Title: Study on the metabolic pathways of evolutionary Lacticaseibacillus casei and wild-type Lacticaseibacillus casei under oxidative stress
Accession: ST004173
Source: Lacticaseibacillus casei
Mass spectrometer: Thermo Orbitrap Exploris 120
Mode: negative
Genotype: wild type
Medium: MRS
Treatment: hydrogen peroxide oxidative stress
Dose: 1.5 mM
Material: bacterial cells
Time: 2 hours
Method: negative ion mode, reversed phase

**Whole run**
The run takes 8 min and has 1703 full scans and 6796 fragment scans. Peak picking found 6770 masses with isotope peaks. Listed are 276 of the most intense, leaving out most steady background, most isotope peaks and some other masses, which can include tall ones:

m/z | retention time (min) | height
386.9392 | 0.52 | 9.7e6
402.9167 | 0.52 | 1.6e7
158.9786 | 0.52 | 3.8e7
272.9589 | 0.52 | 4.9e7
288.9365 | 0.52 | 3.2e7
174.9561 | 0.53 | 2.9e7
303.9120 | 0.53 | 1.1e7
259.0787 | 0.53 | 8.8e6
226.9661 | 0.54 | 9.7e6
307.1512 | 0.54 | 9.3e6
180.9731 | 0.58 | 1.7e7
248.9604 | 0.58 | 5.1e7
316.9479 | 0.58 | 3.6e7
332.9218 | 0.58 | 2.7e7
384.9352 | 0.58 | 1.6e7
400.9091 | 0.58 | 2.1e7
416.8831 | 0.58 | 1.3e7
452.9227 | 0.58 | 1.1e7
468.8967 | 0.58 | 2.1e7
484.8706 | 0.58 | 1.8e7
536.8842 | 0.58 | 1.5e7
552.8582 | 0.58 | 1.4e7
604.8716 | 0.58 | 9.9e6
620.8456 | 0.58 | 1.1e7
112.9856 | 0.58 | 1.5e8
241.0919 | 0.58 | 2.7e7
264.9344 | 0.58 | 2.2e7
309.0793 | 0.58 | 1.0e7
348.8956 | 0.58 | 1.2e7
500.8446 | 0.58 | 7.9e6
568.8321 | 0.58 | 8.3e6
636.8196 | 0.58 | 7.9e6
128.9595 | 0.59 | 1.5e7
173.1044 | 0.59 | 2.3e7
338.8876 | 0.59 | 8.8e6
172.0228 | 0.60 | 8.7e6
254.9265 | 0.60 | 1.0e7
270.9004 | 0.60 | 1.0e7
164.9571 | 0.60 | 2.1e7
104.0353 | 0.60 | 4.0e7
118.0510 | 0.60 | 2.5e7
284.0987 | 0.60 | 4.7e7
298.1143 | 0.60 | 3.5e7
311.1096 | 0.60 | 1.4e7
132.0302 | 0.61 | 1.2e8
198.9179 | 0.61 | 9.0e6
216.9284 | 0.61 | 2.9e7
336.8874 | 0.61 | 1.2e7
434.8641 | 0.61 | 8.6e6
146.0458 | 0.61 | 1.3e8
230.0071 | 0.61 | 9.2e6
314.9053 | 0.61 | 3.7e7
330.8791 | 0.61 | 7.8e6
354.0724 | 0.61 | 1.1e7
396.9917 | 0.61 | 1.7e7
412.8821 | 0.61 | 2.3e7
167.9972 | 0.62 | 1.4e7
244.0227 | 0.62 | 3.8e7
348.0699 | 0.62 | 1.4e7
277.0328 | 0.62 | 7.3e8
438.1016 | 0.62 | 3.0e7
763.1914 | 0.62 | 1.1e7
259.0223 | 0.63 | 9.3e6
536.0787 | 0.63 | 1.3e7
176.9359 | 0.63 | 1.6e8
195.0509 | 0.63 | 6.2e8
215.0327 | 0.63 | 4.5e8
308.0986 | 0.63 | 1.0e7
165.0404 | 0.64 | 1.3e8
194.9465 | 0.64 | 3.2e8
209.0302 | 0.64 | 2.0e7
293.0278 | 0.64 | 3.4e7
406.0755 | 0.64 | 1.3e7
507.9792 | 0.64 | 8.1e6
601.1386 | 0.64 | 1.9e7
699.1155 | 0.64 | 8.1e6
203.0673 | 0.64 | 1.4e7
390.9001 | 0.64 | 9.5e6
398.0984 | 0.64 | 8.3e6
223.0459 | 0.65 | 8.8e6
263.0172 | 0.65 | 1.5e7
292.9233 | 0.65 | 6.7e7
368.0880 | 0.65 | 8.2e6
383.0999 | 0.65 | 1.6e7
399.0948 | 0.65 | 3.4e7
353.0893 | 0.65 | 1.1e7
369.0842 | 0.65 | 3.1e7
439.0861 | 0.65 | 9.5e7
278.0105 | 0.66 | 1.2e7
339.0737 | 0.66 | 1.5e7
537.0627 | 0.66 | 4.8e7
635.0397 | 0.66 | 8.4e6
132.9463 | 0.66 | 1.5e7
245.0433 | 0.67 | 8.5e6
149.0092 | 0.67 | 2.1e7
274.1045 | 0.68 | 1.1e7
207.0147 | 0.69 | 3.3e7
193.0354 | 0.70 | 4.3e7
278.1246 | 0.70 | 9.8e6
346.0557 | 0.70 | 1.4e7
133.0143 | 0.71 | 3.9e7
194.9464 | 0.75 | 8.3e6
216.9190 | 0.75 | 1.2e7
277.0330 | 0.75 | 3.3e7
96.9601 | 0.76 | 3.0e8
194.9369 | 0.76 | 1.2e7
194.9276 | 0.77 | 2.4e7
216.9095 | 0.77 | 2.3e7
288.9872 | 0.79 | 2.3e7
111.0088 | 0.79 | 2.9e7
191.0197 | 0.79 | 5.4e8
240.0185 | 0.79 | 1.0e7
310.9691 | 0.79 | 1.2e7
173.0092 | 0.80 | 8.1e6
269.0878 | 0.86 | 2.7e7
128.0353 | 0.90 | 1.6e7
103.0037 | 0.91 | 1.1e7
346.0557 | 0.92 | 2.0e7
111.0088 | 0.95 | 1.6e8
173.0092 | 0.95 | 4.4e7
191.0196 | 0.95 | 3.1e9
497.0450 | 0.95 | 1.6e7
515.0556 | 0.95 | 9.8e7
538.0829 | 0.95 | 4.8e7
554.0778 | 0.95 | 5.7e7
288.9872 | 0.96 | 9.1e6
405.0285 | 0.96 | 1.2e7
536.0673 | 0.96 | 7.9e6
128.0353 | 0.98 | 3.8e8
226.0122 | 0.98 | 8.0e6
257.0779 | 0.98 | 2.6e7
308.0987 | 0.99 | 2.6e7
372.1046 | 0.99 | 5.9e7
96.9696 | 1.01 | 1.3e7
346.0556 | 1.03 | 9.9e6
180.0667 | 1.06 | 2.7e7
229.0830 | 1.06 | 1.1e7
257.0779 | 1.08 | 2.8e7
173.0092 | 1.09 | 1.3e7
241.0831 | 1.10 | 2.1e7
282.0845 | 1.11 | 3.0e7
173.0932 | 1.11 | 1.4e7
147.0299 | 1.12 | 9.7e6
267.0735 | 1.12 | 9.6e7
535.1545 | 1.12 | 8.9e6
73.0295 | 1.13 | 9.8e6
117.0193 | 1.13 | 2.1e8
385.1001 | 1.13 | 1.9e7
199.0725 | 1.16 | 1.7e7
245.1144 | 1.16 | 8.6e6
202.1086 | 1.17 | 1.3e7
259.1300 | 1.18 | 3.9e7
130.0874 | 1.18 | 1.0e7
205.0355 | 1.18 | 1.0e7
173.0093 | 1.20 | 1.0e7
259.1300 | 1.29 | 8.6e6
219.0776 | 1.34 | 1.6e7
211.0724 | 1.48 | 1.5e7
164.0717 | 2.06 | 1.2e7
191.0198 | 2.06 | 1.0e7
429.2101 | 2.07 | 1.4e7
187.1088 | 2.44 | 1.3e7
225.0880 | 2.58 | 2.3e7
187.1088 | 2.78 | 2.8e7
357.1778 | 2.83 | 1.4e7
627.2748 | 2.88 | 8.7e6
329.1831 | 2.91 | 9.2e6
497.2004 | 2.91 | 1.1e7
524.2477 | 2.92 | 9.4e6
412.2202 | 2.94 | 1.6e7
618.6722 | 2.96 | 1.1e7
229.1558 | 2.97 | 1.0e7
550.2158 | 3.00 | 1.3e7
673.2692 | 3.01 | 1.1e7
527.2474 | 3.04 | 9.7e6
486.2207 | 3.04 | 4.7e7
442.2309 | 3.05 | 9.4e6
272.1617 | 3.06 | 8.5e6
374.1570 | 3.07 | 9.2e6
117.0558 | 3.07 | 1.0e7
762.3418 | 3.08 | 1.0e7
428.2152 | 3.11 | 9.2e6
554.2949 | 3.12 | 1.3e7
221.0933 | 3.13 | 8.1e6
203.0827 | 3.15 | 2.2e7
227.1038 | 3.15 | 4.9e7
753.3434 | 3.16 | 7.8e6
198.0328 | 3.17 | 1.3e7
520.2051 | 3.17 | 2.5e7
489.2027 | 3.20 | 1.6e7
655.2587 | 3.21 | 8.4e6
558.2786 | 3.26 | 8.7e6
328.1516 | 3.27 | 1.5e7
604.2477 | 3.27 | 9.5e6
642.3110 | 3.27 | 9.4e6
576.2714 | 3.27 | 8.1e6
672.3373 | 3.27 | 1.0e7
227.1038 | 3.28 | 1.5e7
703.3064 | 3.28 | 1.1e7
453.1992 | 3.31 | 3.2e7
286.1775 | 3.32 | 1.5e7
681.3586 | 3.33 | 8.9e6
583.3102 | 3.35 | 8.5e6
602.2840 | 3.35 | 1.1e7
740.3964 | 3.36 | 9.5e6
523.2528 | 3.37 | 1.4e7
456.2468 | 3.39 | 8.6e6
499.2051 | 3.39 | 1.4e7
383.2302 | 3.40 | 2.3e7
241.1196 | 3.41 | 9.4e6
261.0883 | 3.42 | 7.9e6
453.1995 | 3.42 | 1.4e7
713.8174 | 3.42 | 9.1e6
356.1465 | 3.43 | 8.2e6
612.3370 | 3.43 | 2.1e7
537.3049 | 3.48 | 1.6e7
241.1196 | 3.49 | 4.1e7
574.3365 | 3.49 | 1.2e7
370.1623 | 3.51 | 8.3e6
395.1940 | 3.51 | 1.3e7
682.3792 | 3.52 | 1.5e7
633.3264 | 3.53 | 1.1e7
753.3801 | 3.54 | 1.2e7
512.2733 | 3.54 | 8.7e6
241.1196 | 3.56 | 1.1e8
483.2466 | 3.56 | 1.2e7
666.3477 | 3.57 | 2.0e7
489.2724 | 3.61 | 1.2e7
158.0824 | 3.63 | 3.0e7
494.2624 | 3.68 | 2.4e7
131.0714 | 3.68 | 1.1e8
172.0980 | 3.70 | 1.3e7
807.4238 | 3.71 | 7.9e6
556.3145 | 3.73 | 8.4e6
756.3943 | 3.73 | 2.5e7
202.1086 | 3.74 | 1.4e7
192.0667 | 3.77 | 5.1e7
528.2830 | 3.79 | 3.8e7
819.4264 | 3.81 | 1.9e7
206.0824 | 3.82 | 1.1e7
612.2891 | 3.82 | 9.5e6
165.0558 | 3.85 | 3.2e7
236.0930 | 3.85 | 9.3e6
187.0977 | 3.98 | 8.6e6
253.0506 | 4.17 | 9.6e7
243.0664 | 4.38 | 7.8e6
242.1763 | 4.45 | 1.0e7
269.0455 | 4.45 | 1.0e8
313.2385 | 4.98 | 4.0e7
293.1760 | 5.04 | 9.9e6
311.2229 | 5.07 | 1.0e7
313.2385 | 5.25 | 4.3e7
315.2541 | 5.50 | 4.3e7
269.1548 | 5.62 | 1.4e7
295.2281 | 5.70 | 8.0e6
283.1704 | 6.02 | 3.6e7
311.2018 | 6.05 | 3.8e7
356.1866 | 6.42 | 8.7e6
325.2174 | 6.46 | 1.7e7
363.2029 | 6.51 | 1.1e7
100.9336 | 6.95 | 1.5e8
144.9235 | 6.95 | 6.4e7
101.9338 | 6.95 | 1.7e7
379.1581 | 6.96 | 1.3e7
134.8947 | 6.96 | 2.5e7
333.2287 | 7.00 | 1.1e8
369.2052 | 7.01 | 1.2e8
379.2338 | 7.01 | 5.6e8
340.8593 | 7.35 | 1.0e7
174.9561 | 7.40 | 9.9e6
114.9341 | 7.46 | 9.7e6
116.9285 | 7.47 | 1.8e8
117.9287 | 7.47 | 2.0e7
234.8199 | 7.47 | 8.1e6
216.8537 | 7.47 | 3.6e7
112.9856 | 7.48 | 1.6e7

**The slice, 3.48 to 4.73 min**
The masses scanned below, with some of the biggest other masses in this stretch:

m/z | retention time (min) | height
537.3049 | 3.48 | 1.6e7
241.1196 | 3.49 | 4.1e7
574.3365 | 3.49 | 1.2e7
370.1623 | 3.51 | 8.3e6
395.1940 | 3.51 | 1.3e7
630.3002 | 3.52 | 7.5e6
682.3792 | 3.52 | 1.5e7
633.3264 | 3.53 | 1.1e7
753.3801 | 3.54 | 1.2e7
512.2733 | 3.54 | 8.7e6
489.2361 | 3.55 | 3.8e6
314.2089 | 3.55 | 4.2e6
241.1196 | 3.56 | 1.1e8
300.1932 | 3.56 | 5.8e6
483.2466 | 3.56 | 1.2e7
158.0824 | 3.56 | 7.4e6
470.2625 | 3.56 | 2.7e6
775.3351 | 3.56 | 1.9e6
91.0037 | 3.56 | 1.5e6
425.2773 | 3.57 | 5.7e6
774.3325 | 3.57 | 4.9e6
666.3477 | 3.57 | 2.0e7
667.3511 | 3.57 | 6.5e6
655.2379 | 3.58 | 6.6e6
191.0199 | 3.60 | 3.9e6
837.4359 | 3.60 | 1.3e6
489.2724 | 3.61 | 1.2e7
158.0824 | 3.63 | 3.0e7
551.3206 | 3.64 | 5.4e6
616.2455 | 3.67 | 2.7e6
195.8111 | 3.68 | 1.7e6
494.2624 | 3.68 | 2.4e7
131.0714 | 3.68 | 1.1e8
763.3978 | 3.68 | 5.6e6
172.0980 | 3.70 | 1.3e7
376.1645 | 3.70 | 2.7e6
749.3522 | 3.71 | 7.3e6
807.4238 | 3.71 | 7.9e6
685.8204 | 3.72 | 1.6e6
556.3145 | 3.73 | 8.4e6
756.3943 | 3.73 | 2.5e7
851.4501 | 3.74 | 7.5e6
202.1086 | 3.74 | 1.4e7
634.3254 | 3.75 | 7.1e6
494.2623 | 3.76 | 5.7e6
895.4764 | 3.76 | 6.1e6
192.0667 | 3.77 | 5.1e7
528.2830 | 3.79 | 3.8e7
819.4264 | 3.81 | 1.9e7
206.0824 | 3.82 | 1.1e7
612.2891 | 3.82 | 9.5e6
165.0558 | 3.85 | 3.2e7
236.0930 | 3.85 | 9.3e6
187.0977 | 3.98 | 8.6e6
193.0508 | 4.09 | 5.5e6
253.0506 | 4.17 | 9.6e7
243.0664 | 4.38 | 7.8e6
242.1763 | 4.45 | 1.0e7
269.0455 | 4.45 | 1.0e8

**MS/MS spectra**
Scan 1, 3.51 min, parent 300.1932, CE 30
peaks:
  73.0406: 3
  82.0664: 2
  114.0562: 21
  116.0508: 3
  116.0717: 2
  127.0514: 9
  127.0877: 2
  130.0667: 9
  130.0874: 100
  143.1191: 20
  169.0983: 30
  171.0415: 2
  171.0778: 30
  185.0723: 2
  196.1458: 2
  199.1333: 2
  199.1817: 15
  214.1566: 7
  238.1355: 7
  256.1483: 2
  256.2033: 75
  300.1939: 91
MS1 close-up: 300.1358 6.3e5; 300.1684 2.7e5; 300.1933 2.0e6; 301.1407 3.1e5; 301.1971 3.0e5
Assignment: Composition C14H26N3O4-; not identified further.
Annotated peaks: 114.0562 C5H8NO2-; 127.0514 C5H7N2O2-; 130.0667 C9H8N-; 130.0874 C6H12NO2-; 143.1191 C7H15N2O-; 169.0983 C8H13N2O2-; 171.0778 C7H11N2O3-; 199.1817 C11H23N2O-; 214.1566 C10H20N3O2-; 256.2033 C13H26N3O2-; 300.1939 C14H26N3O4- precursor

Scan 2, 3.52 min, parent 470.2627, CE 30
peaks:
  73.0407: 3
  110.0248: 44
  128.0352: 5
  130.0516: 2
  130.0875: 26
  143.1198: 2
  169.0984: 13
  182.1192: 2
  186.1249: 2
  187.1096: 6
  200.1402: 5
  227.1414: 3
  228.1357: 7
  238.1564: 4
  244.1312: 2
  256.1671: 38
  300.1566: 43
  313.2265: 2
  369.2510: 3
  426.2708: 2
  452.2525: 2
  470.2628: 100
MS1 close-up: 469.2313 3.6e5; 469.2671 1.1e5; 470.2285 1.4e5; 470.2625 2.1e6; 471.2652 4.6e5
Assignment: Composition C21H36N5O7-; not identified further. Class: Carboxylic acids and derivatives.
Annotated peaks: 73.0407 C2H5N2O-; 110.0248 C5H4NO2-; 128.0352 C5H6NO3-; 130.0516 C5H8NO3-; 130.0875 C6H12NO2-; 143.1198 C7H15N2O-; 169.0984 C8H13N2O2-; 182.1192 C10H16NO2-; 186.1249 C8H16N3O2-; 187.1096 C8H15N2O3-; 200.1402 C9H18N3O2-; 228.1357 C10H18N3O3-; 238.1564 C12H20N3O2-; 244.1312 C10H18N3O4-; 256.1671 C12H22N3O3-; 300.1566 C13H22N3O5-; 369.2510 C18H33N4O4-; 452.2525 C21H34N5O6-; 470.2628 C21H36N5O7- precursor

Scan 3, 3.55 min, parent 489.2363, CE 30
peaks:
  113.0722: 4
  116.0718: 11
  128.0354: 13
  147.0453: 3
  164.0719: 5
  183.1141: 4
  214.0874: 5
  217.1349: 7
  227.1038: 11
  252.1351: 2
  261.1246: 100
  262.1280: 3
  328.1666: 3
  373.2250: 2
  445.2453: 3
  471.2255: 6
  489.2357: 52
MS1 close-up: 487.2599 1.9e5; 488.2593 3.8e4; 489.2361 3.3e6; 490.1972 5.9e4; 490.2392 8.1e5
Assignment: Likely formula C24H34N4O7 ([M-H]-, ion C24H33N4O7-).
Annotated peaks: 113.0722 C5H9N2O-; 116.0718 C5H10NO2-; 128.0354 C5H6NO3-; 164.0719 C9H10NO2-; 214.0874 C13H12NO2-; 217.1349 C13H17N2O-; 227.1038 C10H15N2O4-; 261.1246 C14H17N2O3-; 471.2255 C24H31N4O6-; 489.2357 C24H33N4O7- precursor
Chance of each structure for C24H34N4O7 [M-H]-: 21% CC(C)C(N)C(=O)NC(CCC(=O)O)C(=O)N1CCCC1C(=O)NC(Cc1ccccc1)C(=O)O (in silico); 79% none of these

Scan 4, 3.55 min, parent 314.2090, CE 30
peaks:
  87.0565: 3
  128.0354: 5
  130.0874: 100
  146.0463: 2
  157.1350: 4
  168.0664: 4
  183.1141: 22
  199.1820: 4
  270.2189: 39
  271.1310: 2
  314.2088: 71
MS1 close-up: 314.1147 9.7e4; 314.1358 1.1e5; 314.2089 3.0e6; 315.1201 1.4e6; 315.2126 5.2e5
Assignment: Composition C15H28N3O4-; not identified further.
Annotated peaks: 128.0354 C5H6NO3-; 130.0874 C6H12NO2-; 157.1350 C8H17N2O-; 183.1141 C9H15N2O2-; 199.1820 C11H23N2O-; 270.2189 C14H28N3O2-; 314.2088 C15H28N3O4- precursor

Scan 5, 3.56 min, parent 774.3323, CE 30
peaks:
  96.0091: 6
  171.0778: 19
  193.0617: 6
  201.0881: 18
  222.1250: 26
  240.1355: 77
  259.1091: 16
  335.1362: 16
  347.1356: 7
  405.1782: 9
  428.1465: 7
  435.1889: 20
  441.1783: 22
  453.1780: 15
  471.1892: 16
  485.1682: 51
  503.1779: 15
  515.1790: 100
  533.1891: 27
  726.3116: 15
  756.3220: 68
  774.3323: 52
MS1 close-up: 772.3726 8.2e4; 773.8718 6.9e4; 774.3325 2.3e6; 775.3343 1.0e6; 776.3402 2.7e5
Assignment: Likely formula C35H49N7O13 ([M-H]-, ion C35H48N7O13-). Class: Polypeptides.
Annotated peaks: 96.0091 C4H2NO2-; 171.0778 C7H11N2O3-; 193.0617 C9H9N2O3-; 201.0881 C8H13N2O4-; 222.1250 C11H16N3O2-; 240.1355 C11H18N3O3-; 259.1091 C14H15N2O3-; 335.1362 C15H19N4O5-; 405.1782 C19H25N4O6-; 428.1465 C21H22N3O7-; 435.1889 C20H27N4O7-; 441.1783 C22H25N4O6-; 471.1892 C23H27N4O7-; 485.1682 C23H25N4O8-; 515.1790 C24H27N4O9-; 533.1891 C24H29N4O10-; 726.3116 C34H44N7O11-; 756.3220 C35H46N7O12-; 774.3323 C35H48N7O13- precursor

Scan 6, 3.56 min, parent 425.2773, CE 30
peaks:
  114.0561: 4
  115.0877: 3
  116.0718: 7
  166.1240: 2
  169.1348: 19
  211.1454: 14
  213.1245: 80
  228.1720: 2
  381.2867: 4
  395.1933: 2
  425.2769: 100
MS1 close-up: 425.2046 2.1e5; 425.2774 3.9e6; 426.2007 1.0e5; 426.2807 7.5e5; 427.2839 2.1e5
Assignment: Likely formula C21H38N4O5 ([M-H]-, ion C21H37N4O5-). Class: Polypeptides.
Annotated peaks: 114.0561 C5H8NO2-; 116.0718 C5H10NO2-; 169.1348 C9H17N2O-; 211.1454 C11H19N2O2-; 213.1245 C10H17N2O3-; 381.2867 C20H37N4O3-; 425.2769 C21H37N4O5- precursor
Chance of each structure for C21H38N4O5 [M-H]-: 10% CC(C)CC(NC(=O)C(N)C(C)C)C(=O)N1CCCC1C(=O)NC(C(=O)O)C(C)C; 9% CCC(C)C(NC(=O)C(N)C(C)C)C(=O)N1CCCC1C(=O)NC(C(=O)O)C(C)C (in silico); 81% none of these

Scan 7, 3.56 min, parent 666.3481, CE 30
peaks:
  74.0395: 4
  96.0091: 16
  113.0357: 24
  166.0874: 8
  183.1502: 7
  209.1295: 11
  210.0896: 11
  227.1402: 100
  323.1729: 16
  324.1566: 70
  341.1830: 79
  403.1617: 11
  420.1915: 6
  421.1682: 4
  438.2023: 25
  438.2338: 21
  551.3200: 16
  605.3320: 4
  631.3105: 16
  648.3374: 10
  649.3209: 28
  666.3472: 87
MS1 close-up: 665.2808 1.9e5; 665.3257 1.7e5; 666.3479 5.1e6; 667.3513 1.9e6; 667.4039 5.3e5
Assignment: Likely formula C30H49N7O10 ([M-H]-, ion C30H48N7O10-).
Annotated peaks: 96.0091 C4H2NO2-; 113.0357 C4H5N2O2-; 166.0874 C9H12NO2-; 183.1502 C10H19N2O-; 209.1295 C11H17N2O2-; 210.0896 C11H14O4-•; 227.1402 C11H19N2O3-; 323.1729 C15H23N4O4-; 324.1566 C15H22N3O5-; 341.1830 C15H25N4O5-; 421.1682 C14H25N6O9-; 438.2338 C19H36NO10-; 551.3200 C26H43N6O7-; 605.3320 C29H45N6O8-; 631.3105 C30H43N6O9-; 648.3374 C30H46N7O9-; 649.3209 C30H45N6O10-; 666.3472 C30H48N7O10- precursor

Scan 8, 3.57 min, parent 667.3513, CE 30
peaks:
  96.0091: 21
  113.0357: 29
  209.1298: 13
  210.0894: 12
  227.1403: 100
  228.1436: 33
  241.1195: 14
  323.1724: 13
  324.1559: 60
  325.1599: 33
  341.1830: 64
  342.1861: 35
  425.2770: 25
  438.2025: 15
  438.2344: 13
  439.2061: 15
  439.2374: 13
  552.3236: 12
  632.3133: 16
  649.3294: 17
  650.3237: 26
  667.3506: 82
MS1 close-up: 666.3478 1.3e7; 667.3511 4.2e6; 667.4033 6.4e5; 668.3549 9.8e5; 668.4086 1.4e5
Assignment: Likely formula C30H49N7O10 ([M-H]-, ion C30H48N7O10-). The selected precursor is its M+1 isotope peak.

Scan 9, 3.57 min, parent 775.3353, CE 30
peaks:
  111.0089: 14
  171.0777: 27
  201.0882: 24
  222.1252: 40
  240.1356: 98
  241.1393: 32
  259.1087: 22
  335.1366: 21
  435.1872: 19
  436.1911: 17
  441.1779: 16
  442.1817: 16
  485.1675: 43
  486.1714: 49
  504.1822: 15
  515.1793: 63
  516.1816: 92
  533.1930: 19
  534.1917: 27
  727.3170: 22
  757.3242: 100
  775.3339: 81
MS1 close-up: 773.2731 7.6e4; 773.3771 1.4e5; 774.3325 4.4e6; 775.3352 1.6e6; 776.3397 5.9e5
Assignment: Likely formula C35H49N7O13 ([M-H]-, ion C35H48N7O13-). The selected precursor is its M+1 isotope peak.

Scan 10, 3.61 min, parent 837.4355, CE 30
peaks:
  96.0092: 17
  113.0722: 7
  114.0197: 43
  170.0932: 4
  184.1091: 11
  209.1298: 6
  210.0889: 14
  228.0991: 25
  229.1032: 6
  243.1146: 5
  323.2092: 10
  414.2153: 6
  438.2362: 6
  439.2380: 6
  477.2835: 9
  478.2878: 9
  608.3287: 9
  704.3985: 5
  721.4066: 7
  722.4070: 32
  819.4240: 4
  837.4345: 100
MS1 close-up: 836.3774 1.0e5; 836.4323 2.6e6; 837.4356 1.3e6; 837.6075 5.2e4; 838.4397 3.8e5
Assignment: Likely formula C41H59N9O10 ([M-H]-, ion C41H58N9O10-). The selected precursor is its M+1 isotope peak.

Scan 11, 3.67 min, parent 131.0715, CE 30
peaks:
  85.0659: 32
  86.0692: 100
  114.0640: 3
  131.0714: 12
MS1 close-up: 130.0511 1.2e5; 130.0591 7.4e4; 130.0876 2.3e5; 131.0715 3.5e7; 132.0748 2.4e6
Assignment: Composition C6H11O3-; not identified further. Some main peaks are unassigned, so the spectrum may be mixed.

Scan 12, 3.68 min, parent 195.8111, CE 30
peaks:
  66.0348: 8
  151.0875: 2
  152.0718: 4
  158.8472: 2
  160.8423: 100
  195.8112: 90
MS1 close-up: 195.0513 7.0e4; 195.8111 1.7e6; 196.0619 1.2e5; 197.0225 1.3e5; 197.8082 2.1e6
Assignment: Reads as inorganic or metal-containing ion. A better scan would help confirm this.

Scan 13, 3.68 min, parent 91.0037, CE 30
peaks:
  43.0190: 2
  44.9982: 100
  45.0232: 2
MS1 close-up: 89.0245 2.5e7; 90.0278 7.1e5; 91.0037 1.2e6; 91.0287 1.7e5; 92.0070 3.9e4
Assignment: Composition C2H3O4-; not identified further. A better scan would help confirm this.
Annotated peaks: 44.9982 CHO2-

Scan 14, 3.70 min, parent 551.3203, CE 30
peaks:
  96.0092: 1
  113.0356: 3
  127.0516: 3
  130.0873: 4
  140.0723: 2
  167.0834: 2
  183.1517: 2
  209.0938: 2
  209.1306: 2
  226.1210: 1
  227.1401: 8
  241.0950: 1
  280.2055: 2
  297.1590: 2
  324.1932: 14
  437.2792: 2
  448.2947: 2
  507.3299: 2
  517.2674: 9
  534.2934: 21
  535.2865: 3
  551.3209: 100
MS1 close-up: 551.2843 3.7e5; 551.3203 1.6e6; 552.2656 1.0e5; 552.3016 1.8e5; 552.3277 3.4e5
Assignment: [M-H]- of C26H44N6O7; a weak lead is CCC(C)C(NC(=O)C(N)CC(N)=O)C(=O)N1CCCC1C(=O)N1CCCC1C(=O)NC(CC(C)C)C(=O)O or something close to it. Class: Polypeptides.
Annotated peaks: 96.0092 C4H2NO2-; 113.0356 C4H5N2O2-; 127.0516 C5H7N2O2-; 130.0873 C6H12NO2-; 140.0723 C7H10NO2-; 167.0834 C8H11N2O2-; 209.0938 C10H13N2O3-; 227.1401 C11H19N2O3-; 241.0950 C9H13N4O4-; 324.1932 C16H26N3O4-; 507.3299 C25H43N6O5-; 534.2934 C26H40N5O7-; 551.3209 C26H43N6O7- precursor
Chance of each structure for C26H44N6O7 [M-H]-: 10% CCC(C)C(NC(=O)C(N)CC(N)=O)C(=O)N1CCCC1C(=O)N1CCCC1C(=O)NC(CC(C)C)C(=O)O; 90% none of these

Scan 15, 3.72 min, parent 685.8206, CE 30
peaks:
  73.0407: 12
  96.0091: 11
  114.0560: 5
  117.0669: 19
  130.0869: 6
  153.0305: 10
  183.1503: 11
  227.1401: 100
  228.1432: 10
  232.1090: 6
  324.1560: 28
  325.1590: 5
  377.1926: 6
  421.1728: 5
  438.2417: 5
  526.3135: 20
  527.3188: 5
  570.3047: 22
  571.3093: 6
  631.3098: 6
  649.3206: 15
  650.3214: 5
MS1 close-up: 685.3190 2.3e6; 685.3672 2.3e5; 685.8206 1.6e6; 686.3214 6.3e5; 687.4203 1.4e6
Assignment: Low-mass fragments fit 153.0305 C6H5N2O3-, 130.0869 C6H12NO2-, 117.0669 C4H9N2O2-, 114.0560 C5H8NO2-, 96.0091 C4H2NO2-, 73.0407 C2H5N2O-. The spectrum may be mixed.

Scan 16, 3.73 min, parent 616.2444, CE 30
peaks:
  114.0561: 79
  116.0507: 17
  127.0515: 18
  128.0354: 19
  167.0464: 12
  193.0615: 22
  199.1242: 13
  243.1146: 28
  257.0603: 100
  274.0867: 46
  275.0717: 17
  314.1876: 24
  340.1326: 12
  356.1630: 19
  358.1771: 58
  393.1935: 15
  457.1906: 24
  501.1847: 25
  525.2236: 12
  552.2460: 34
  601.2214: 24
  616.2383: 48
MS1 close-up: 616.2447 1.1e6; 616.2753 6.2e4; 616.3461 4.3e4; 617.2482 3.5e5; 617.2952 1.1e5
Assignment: Likely formula C29H39N5O8S ([M-H]-, ion C29H38N5O8S-).
Annotated peaks: 114.0561 C5H8NO2-; 116.0507 C8H6N-; 127.0515 C5H7N2O2-; 128.0354 C5H6NO3-; 167.0464 C7H7N2O3-; 193.0615 C9H9N2O3-; 199.1242 C13H15N2-; 243.1146 C14H15N2O2-; 340.1326 C15H22N3O4S-; 393.1935 C22H25N4O3-; 501.1847 C27H27N5O3S-•; 525.2236 C28H33N2O8-; 552.2460 C28H34N5O7-; 601.2214 C28H35N5O8S-•; 616.2383 C29H38N5O8S- precursor
Chance of each structure for C29H39N5O8S [M-H]-: 17% CS(=O)CCC(NC(=O)C1CCC(=O)N1)C(=O)N1CCCC1C(=O)NC(Cc1ccccc1)C(=O)N1CCCC1C(=O)O (in silico); 83% none of these

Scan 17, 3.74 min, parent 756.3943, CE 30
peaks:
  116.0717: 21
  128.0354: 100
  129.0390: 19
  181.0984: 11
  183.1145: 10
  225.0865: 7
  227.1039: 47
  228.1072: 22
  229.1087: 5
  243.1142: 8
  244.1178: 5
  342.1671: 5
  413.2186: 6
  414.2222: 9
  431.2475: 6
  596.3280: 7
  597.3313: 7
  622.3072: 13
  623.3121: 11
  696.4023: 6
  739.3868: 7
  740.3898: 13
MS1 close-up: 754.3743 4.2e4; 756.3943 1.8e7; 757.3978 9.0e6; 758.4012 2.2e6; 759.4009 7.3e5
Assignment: Likely formula C37H55N7O10 ([M-H]-, ion C37H54N7O10-). A better scan would help confirm this.
Annotated peaks: 116.0717 C5H10NO2-; 128.0354 C5H6NO3-; 181.0984 C9H13N2O2-; 183.1145 C9H15N2O2-; 227.1039 C10H15N2O4-; 243.1142 C14H15N2O2-; 342.1671 C15H24N3O6-; 414.2222 C31H28N-; 431.2475 C14H35N6O9-; 623.3121 C36H41N5O5-•

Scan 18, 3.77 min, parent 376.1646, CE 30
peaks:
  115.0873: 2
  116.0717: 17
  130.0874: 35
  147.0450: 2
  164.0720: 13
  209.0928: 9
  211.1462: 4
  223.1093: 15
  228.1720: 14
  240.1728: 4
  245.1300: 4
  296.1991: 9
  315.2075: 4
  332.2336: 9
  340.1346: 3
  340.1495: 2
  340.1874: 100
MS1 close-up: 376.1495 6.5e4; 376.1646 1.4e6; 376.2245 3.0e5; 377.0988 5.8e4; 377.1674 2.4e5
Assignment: Tentative composition C16H27ClN3O5-.
Annotated peaks: 116.0717 C5H10NO2-; 130.0874 C6H12NO2-; 164.0720 C9H10NO2-; 209.0928 C10H13N2O3-; 223.1093 C11H15N2O3-; 228.1720 C11H22N3O2-; 340.1874 C16H26N3O5-
Chance of each structure for C16H27N3O5 [M+Cl]-: 10% CCC(C)C(NC(=O)C1CCC(=O)N1)C(=O)NC(C(=O)O)C(C)C (in silico); 3% CC(C)CC(NC(=O)C1CCC(=O)N1)C(=O)NC(C(=O)O)C(C)C (in silico); 87% none of these

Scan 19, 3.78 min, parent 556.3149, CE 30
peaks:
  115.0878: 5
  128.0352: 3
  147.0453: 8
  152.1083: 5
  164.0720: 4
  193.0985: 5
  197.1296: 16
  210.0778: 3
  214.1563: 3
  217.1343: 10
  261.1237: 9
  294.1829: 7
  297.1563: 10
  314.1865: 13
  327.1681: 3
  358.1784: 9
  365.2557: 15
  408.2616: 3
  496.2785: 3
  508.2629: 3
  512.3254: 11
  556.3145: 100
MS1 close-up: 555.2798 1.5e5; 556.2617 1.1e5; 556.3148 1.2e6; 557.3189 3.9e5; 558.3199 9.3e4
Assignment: [M-H]- of C29H43N5O6; probably CC(C)C(N)C(=O)NC(C(=O)N1CCCC1C(=O)N1CCCC1C(=O)NC(Cc1ccccc1)C(=O)O)C(C)C or a near isomer.
Annotated peaks: 115.0878 C5H11N2O-; 128.0352 C5H6NO3-; 147.0453 C9H7O2-; 152.1083 C9H14NO-; 164.0720 C9H10NO2-; 193.0985 C10H13N2O2-; 197.1296 C10H17N2O2-; 214.1563 C10H20N3O2-; 217.1343 C13H17N2O-; 261.1237 C14H17N2O3-; 294.1829 C15H24N3O3-; 297.1563 C13H21N4O4-; 314.1865 C18H24N3O2-; 327.1681 C14H23N4O5-; 365.2557 C19H33N4O3-; 408.2616 C20H34N5O4-; 512.3254 C28H42N5O4-; 556.3145 C29H42N5O6- precursor

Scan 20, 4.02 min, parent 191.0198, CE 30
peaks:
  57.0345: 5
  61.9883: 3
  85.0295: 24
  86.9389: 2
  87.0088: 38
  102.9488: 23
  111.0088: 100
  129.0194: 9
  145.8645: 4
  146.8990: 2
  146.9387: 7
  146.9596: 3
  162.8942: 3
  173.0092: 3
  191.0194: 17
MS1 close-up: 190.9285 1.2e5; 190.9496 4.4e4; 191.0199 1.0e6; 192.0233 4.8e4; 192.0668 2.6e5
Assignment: Neutral formula C6H8O7 ([M-H]-); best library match Citric acid, SMILES O=C(O)CC(O)(CC(=O)O)C(=O)O. Belongs to Organic acids and derivatives > Carboxylic acids and derivatives.
Annotated peaks: 57.0345 C3H5O-; 85.0295 C4H5O2-; 87.0088 C3H3O3-; 111.0088 C5H3O3-; 129.0194 C5H5O4-; 173.0092 C6H5O6-; 191.0194 C6H7O7- precursor

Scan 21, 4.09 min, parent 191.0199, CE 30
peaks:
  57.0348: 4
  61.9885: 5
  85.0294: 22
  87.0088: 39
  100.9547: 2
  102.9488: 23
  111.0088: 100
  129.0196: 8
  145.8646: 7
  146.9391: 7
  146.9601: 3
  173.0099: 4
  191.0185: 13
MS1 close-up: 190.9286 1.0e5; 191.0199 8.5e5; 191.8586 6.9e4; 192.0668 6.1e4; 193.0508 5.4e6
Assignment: [M-H]- of Citric acid (C6H8O7); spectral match. O=C(O)CC(O)(CC(=O)O)C(=O)O. Compound class: Organic acids and derivatives / Carboxylic acids and derivatives.
Annotated peaks: 57.0348 C3H5O-; 85.0294 C4H5O2-; 87.0088 C3H3O3-; 111.0088 C5H3O3-; 129.0196 C5H5O4-; 173.0099 C6H5O6-; 191.0185 C6H7O7- precursor

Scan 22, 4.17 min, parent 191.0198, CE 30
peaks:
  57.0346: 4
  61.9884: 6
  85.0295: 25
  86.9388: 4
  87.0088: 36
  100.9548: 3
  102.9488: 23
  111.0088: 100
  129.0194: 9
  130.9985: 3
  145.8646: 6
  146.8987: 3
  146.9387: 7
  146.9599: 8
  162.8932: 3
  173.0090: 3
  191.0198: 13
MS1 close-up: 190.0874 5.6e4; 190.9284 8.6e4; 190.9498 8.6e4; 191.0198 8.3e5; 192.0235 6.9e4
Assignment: Level 2: Citric acid | C6H8O7 | [M-H]- | O=C(O)CC(O)(CC(=O)O)C(=O)O. Compound class: Organic acids and derivatives / Carboxylic acids and derivatives.
Annotated peaks: 57.0346 C3H5O-; 85.0295 C4H5O2-; 87.0088 C3H3O3-; 111.0088 C5H3O3-; 129.0194 C5H5O4-; 173.0090 C6H5O6-; 191.0198 C6H7O7- precursor

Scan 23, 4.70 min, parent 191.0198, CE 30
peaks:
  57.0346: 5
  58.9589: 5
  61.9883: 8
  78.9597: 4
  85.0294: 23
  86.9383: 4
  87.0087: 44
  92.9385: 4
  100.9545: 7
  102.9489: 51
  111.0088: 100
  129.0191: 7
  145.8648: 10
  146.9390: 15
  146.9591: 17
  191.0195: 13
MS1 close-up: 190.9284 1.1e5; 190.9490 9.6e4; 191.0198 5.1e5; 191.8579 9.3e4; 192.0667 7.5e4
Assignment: Tentatively Citric acid, O=C(O)CC(O)(CC(=O)O)C(=O)O (C6H8O7, [M-H]-). Class: Carboxylic acids and derivatives.
Annotated peaks: 57.0346 C3H5O-; 85.0294 C4H5O2-; 87.0087 C3H3O3-; 111.0088 C5H3O3-; 129.0191 C5H5O4-; 191.0195 C6H7O7- precursor
Chance of each structure for C6H8O7 [M-H]-: 56% Citric acid, O=C(O)CC(O)(CC(=O)O)C(=O)O; 44% none of these

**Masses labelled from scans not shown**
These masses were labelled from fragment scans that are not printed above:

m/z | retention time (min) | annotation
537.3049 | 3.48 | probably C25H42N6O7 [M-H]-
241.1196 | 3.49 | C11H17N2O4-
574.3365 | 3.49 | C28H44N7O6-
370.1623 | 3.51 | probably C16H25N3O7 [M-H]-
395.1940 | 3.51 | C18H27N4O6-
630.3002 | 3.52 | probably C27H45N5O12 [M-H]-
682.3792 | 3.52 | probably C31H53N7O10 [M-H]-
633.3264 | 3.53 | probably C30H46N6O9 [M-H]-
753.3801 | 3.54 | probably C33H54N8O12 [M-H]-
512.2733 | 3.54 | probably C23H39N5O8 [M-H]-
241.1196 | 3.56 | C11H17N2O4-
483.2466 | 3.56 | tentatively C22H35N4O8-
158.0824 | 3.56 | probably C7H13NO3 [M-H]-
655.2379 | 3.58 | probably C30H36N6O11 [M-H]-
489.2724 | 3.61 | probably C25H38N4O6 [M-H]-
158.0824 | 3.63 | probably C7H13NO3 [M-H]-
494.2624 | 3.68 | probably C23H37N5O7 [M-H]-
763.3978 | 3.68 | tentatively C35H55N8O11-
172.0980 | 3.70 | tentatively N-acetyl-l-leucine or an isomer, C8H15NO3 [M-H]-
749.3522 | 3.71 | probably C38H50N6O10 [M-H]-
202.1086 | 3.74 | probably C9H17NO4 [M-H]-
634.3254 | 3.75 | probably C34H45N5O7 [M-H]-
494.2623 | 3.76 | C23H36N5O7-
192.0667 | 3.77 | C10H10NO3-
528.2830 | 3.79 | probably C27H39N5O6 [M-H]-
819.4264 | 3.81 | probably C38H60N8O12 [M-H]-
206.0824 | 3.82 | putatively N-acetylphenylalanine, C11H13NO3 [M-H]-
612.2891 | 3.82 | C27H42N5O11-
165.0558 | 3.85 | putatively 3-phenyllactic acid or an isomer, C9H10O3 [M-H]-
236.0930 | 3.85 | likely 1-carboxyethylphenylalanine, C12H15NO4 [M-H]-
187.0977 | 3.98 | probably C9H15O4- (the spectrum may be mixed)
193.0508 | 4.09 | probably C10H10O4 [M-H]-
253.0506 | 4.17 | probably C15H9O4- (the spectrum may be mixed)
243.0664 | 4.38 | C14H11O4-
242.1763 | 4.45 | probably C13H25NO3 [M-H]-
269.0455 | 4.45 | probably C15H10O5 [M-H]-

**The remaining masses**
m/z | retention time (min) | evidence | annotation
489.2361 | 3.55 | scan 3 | probably C24H34N4O7 [M-H]-
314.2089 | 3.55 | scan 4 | C15H28N3O4-
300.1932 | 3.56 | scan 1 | C14H26N3O4-
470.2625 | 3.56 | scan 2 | C21H36N5O7-
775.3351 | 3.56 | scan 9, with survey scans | probably an isotope peak of 774.3325
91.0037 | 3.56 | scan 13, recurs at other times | probably C2H3O4- (perhaps background, or a peak's tail)
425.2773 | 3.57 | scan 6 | probably C21H38N4O5 [M-H]-
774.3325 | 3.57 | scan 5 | probably C35H49N7O13 [M-H]-
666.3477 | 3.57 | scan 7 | probably C30H49N7O10 [M-H]-
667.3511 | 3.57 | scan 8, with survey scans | probably an isotope peak of 666.3477
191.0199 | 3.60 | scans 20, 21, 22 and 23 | putatively Citric acid, C6H8O7 [M-H]-
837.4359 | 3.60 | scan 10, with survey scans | probably an isotope peak of 836.4323
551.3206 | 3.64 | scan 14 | tentatively CCC(C)C(NC(=O)C(N)CC(N)=O)C(=O)N1CCCC1C(=O)N1CCCC1C(=O)NC(CC(C)C)C(=O)O or an isomer, C26H44N6O7 [M-H]-
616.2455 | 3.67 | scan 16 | probably C29H39N5O8S [M-H]-
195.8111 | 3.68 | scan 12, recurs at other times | probably an inorganic or metal-containing ion (perhaps background, or a peak's tail)
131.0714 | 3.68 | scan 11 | probably C6H11O3- (the spectrum may be mixed)
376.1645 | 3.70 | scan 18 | tentatively C16H27ClN3O5-
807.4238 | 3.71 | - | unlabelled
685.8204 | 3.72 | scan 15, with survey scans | probably an isotope peak of 685.3189
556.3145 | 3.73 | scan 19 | likely CC(C)C(N)C(=O)NC(C(=O)N1CCCC1C(=O)N1CCCC1C(=O)NC(Cc1ccccc1)C(=O)O)C(C)C or an isomer, C29H43N5O6 [M-H]-
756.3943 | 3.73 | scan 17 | probably C37H55N7O10 [M-H]-
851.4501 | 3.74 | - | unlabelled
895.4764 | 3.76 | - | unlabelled